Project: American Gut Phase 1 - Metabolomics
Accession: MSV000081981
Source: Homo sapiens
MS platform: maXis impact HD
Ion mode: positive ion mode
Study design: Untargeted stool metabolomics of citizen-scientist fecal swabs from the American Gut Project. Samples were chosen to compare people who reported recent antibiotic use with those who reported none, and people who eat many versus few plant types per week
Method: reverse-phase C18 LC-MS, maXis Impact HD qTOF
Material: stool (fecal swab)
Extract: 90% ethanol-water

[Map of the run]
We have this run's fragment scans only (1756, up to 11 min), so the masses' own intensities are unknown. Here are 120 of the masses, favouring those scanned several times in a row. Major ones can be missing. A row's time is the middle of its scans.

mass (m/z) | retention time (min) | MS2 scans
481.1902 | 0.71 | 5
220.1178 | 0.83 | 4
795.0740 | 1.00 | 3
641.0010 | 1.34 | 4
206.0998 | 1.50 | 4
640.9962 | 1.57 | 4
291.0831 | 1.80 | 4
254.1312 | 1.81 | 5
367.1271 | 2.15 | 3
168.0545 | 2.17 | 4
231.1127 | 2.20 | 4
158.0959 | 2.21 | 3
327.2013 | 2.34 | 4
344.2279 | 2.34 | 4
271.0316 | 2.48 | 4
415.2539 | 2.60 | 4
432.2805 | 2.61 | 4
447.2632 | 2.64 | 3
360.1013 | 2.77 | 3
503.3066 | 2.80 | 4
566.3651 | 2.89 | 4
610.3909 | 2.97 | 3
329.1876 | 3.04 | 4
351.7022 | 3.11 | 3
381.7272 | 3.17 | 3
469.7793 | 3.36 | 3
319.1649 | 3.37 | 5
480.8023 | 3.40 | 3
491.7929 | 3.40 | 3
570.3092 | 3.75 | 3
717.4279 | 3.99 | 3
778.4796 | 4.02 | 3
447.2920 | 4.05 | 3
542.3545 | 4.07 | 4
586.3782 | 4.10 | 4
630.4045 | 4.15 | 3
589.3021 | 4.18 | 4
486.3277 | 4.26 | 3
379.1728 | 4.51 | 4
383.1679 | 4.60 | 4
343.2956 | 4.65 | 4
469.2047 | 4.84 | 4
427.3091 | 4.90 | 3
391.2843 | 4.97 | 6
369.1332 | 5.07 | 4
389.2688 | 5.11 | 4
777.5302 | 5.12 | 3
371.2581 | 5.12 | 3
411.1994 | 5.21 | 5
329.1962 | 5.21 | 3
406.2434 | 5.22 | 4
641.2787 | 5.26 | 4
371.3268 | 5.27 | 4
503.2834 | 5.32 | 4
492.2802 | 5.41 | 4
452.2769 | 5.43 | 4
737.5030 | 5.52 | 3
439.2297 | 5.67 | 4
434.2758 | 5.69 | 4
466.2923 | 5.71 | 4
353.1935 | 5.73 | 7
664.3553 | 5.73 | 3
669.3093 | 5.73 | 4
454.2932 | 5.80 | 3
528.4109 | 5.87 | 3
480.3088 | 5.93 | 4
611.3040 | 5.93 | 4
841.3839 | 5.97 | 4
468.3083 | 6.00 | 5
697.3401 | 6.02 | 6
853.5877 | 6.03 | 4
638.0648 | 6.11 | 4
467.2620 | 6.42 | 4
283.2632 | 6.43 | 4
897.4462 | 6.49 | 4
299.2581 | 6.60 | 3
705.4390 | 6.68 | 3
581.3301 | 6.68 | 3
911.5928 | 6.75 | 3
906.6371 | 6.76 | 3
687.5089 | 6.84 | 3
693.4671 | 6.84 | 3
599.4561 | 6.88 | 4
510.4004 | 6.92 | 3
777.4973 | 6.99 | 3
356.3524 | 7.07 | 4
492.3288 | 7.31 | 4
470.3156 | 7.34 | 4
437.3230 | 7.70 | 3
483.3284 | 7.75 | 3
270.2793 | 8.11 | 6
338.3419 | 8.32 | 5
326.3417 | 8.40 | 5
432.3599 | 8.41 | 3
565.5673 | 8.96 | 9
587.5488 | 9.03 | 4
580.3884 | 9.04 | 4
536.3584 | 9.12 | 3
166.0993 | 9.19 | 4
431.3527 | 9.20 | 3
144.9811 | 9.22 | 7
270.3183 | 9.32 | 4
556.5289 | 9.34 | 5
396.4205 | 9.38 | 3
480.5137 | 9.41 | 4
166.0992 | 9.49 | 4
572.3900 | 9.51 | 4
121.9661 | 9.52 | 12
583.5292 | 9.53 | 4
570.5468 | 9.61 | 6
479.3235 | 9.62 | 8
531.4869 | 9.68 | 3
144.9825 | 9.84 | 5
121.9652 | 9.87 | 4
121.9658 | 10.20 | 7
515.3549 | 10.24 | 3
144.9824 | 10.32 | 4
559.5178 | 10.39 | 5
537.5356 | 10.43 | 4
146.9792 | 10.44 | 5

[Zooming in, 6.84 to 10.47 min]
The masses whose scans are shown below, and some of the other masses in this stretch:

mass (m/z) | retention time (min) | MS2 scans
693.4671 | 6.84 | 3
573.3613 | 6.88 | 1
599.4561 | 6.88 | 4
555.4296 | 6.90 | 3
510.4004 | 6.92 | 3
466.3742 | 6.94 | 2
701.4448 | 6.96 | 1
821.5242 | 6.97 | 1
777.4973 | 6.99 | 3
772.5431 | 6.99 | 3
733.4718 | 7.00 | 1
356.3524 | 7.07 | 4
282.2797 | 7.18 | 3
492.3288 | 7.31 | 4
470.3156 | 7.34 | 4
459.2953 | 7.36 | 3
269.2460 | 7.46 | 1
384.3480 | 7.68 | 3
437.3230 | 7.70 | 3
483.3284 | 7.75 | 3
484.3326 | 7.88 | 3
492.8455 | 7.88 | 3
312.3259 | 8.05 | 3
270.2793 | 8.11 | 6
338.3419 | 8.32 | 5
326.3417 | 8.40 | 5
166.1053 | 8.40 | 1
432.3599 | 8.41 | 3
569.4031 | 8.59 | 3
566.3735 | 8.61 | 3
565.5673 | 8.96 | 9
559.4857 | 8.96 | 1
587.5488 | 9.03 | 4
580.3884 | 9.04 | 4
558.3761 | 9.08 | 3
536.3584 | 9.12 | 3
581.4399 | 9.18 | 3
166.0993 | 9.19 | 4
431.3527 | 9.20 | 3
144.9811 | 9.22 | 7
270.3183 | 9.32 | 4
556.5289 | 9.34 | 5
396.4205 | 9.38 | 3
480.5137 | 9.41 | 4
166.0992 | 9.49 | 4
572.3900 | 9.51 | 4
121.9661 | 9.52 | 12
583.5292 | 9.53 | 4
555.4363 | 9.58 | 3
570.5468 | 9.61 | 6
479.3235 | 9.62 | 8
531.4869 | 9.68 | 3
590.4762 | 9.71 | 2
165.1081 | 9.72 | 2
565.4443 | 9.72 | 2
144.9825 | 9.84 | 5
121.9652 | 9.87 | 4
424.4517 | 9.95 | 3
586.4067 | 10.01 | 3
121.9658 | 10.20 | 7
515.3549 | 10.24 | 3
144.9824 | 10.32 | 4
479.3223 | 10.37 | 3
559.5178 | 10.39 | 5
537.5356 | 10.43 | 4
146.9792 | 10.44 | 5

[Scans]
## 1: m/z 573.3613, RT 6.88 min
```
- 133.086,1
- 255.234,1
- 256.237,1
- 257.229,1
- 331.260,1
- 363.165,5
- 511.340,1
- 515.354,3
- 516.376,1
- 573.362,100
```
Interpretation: Likely formula C28H54O10 ([M+Na]+, ion C28H54NaO10+). This scan alone may not settle the call.
Annotated peaks: 573.362: precursor; 515.354: C26H52NaO8+ (C2H2O2 lost); 363.165: C16H27O9+; 331.260: C20H36NaO2+
Candidates for C28H54O10 [M+Na]+, with the chance of each: CCCCCCCCCCCCCC(=O)OCCOCCOCCOCCOCCOCCOCC(=O)O (in silico) 0.18; none of these 0.82

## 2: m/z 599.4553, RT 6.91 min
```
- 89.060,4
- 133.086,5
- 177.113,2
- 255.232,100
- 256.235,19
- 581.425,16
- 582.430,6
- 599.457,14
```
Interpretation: Best ion formula, uncertain: C31H65O10+. The selected precursor is its M+2 isotope peak.

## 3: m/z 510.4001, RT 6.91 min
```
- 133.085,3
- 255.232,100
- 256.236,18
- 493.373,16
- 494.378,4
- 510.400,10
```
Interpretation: [M+NH4]+ of C26H52O8; a weak lead is CCCCCCCCCCCCCC(=O)OCCOCCOCCOCCOCCOCCO or something close to it. Likely class: Fatty Acyls.
Annotated peaks: 510.400: precursor; 493.373: C26H53O8+ (NH3 lost); 255.232: C16H31O2+

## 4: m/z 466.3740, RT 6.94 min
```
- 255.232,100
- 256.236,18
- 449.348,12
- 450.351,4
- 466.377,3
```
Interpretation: [M+NH4]+ of C24H48O7; a weak lead is CCCCCCCCCCCCCC(=O)OCCOCCOCCOCCOCCO or something close to it. Likely class: Fatty Acyls.
Annotated peaks: 466.377: precursor; 449.348: C24H49O7+ (NH3 lost); 255.232: C16H31O2+

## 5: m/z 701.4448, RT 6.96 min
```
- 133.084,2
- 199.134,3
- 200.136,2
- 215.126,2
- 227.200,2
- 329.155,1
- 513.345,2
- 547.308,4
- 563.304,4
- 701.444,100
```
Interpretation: Best ion formula, uncertain: C35H66NaO12+. Another ion of the same compound would help confirm this.
Annotated peaks: 701.444: precursor; 513.345: C28H49O8+; 329.155: C23H21O2+; 227.200: C14H27O2+; 215.126: C9H20NaO4+; 199.134: C11H19O3+

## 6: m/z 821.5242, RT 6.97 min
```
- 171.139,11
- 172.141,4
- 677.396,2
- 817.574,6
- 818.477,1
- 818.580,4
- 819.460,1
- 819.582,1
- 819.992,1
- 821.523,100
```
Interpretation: Best ion formula, uncertain: C40H78NaO15+. This scan alone may not settle the call.

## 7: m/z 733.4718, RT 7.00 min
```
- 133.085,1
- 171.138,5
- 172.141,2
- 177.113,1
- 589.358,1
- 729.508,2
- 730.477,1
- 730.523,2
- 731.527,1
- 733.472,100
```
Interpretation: Likely formula C36H70O13 ([M+Na]+, ion C36H70NaO13+).

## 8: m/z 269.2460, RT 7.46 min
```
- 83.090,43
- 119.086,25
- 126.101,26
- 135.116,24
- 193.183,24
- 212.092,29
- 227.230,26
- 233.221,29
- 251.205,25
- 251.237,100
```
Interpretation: The ion is C17H33O2+. This scan alone may not settle the call. Some main peaks are unassigned, so the spectrum may be mixed.

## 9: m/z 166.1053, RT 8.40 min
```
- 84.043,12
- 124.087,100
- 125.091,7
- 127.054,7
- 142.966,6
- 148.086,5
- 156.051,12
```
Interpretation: No confident match or formula.

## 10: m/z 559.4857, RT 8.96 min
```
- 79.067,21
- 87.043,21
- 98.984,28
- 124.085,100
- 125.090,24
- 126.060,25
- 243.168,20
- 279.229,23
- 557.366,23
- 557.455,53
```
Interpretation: By mass alone: 87.043 C4H7O2+.

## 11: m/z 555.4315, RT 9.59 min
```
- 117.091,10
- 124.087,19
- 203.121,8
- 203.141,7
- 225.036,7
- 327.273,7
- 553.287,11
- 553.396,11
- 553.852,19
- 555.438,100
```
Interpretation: By mass alone: 117.091 C6H13O2+.

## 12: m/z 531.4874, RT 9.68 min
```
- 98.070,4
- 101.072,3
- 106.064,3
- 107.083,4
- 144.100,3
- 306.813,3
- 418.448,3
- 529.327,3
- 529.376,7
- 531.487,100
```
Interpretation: Best ion formula, uncertain: C32H64N2NaO2+. Another ion of the same compound would help confirm this.

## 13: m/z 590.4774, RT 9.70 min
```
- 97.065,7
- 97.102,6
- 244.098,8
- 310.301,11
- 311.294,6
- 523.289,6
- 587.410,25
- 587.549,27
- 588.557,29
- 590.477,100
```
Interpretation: Best ion formula, uncertain: C34H65NNaO5+. Another ion of the same compound would help confirm this.

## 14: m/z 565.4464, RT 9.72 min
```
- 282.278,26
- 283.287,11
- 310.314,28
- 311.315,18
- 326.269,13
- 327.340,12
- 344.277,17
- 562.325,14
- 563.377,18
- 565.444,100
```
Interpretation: Best ion formula, uncertain: C32H62NaO6+. Another ion of the same compound would help confirm this.

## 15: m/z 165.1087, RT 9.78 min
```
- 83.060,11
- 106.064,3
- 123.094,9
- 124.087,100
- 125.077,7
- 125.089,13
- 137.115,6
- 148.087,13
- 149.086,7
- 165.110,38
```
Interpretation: Unknown.

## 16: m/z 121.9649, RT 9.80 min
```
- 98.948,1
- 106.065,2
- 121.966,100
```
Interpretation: Likely inorganic or metal-containing ion. This scan alone may not settle the call.

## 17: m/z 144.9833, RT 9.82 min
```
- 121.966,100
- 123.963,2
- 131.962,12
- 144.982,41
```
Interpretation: Best ion formula, uncertain: C5H2N2NaS+. This scan alone may not settle the call. Some main peaks are unassigned, so the spectrum may be mixed.

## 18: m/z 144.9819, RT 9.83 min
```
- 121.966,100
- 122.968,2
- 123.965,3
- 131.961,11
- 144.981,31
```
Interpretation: Likely inorganic or metal-containing ion.

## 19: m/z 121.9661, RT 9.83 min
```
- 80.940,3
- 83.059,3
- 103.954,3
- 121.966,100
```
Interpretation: Likely inorganic or metal-containing ion. This scan alone may not settle the call.

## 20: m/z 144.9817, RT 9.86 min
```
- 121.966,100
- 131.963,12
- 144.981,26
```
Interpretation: Likely inorganic or metal-containing ion.

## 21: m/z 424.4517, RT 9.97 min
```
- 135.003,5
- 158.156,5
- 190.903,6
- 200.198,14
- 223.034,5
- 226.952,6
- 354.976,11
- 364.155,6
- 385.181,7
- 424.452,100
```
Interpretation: Best ion formula, uncertain: C28H58NO+. This scan alone may not settle the call.

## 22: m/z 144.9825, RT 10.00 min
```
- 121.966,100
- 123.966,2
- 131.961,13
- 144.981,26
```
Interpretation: Likely inorganic or metal-containing ion.

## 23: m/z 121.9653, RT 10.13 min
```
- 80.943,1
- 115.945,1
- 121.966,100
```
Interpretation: Likely inorganic or metal-containing ion. This scan alone may not settle the call.

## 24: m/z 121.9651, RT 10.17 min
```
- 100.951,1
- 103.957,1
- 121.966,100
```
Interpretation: Likely inorganic or metal-containing ion.

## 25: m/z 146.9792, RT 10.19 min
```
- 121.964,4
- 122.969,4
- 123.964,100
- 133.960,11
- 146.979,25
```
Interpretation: Likely inorganic or metal-containing ion.

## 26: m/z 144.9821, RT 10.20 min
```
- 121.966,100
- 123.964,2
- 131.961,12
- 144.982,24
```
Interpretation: Likely inorganic or metal-containing ion.

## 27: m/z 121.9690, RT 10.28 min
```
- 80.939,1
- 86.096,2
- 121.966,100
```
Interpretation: Likely inorganic or metal-containing ion. This scan alone may not settle the call.

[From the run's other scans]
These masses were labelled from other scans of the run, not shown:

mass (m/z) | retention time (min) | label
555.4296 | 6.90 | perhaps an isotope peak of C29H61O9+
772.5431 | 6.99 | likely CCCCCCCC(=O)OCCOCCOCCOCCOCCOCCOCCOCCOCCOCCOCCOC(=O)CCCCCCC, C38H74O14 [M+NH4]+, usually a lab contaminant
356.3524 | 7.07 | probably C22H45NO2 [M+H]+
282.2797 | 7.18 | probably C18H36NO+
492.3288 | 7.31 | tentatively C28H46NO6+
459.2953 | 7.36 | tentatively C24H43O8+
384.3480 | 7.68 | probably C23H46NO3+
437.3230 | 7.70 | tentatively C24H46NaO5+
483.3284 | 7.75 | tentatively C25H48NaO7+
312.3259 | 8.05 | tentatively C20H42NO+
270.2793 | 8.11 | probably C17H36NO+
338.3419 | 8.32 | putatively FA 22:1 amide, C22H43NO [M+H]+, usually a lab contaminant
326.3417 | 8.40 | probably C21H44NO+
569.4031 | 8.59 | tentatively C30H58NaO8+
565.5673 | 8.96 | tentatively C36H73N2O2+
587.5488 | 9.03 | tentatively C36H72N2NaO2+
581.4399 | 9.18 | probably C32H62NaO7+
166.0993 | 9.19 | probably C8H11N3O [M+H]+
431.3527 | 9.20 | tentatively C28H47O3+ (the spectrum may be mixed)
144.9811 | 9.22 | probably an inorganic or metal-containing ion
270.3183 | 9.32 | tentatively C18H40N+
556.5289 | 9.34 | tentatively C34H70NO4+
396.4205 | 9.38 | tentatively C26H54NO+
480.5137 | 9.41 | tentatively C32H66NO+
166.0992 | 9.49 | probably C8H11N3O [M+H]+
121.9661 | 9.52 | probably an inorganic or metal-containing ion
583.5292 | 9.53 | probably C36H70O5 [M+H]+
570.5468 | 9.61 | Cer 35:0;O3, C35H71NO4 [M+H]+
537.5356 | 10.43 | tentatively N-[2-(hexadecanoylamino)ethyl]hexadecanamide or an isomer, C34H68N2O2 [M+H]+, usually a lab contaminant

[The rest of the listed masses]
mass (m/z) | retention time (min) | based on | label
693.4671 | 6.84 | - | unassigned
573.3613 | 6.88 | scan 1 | probably C28H54O10 [M+Na]+
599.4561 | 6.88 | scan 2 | perhaps an isotope peak of C31H65O10+
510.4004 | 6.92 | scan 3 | tentatively CCCCCCCCCCCCCC(=O)OCCOCCOCCOCCOCCOCCO or an isomer, C26H52O8 [M+NH4]+, usually a lab contaminant
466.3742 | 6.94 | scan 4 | tentatively CCCCCCCCCCCCCC(=O)OCCOCCOCCOCCOCCO or an isomer, C24H48O7 [M+NH4]+, usually a lab contaminant
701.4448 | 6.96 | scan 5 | tentatively C35H66NaO12+
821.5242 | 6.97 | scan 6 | tentatively C40H78NaO15+
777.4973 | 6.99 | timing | probably [M+Na]+ of the molecule that gives 772.5431 (C38H74O14), usually a lab contaminant
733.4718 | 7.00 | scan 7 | probably C36H70O13 [M+Na]+
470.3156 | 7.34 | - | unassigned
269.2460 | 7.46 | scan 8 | probably C17H33O2+ (the spectrum may be mixed)
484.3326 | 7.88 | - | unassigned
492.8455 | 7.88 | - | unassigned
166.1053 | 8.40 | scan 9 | unassigned
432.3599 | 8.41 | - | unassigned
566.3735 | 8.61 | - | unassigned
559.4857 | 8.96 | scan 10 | unassigned
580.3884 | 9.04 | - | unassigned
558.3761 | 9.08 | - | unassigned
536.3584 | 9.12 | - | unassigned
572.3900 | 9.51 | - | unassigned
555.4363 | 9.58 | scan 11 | unassigned
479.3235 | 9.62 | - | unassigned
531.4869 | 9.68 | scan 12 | tentatively C32H64N2NaO2+
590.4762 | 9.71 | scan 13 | tentatively C34H65NNaO5+
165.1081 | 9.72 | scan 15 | unassigned
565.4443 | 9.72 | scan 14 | tentatively C32H62NaO6+
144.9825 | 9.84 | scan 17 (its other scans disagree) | tentatively C5H2N2NaS+ (the spectrum may be mixed)
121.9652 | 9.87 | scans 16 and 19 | probably an inorganic or metal-containing ion
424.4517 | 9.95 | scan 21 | tentatively C28H58NO+
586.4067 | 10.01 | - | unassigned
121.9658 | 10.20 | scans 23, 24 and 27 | probably an inorganic or metal-containing ion
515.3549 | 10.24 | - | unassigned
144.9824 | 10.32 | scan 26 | probably an inorganic or metal-containing ion
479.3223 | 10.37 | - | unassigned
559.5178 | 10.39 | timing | probably [M+Na]+ of the molecule that gives 537.5356 (tentatively N-[2-(hexadecanoylamino)ethyl]hexadecanamide or an isomer), usually a lab contaminant
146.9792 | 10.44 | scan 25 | probably an inorganic or metal-containing ion

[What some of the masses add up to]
- At 6.99 min, 2 masses probably come from one molecule, likely CCCCCCCC(=O)OCCOCCOCCOCCOCCOCCOCCOCCOCCOCCOCCOC(=O)CCCCCCC (C38H74O14), usually a lab contaminant: 772.5431 [M+NH4]+ and 777.4973 [M+Na]+.
- At 10.43 min, 2 masses probably come from one molecule, tentatively N-[2-(hexadecanoylamino)ethyl]hexadecanamide or an isomer (C34H68N2O2), usually a lab contaminant: 537.5356 [M+H]+ and 559.5178 [M+Na]+.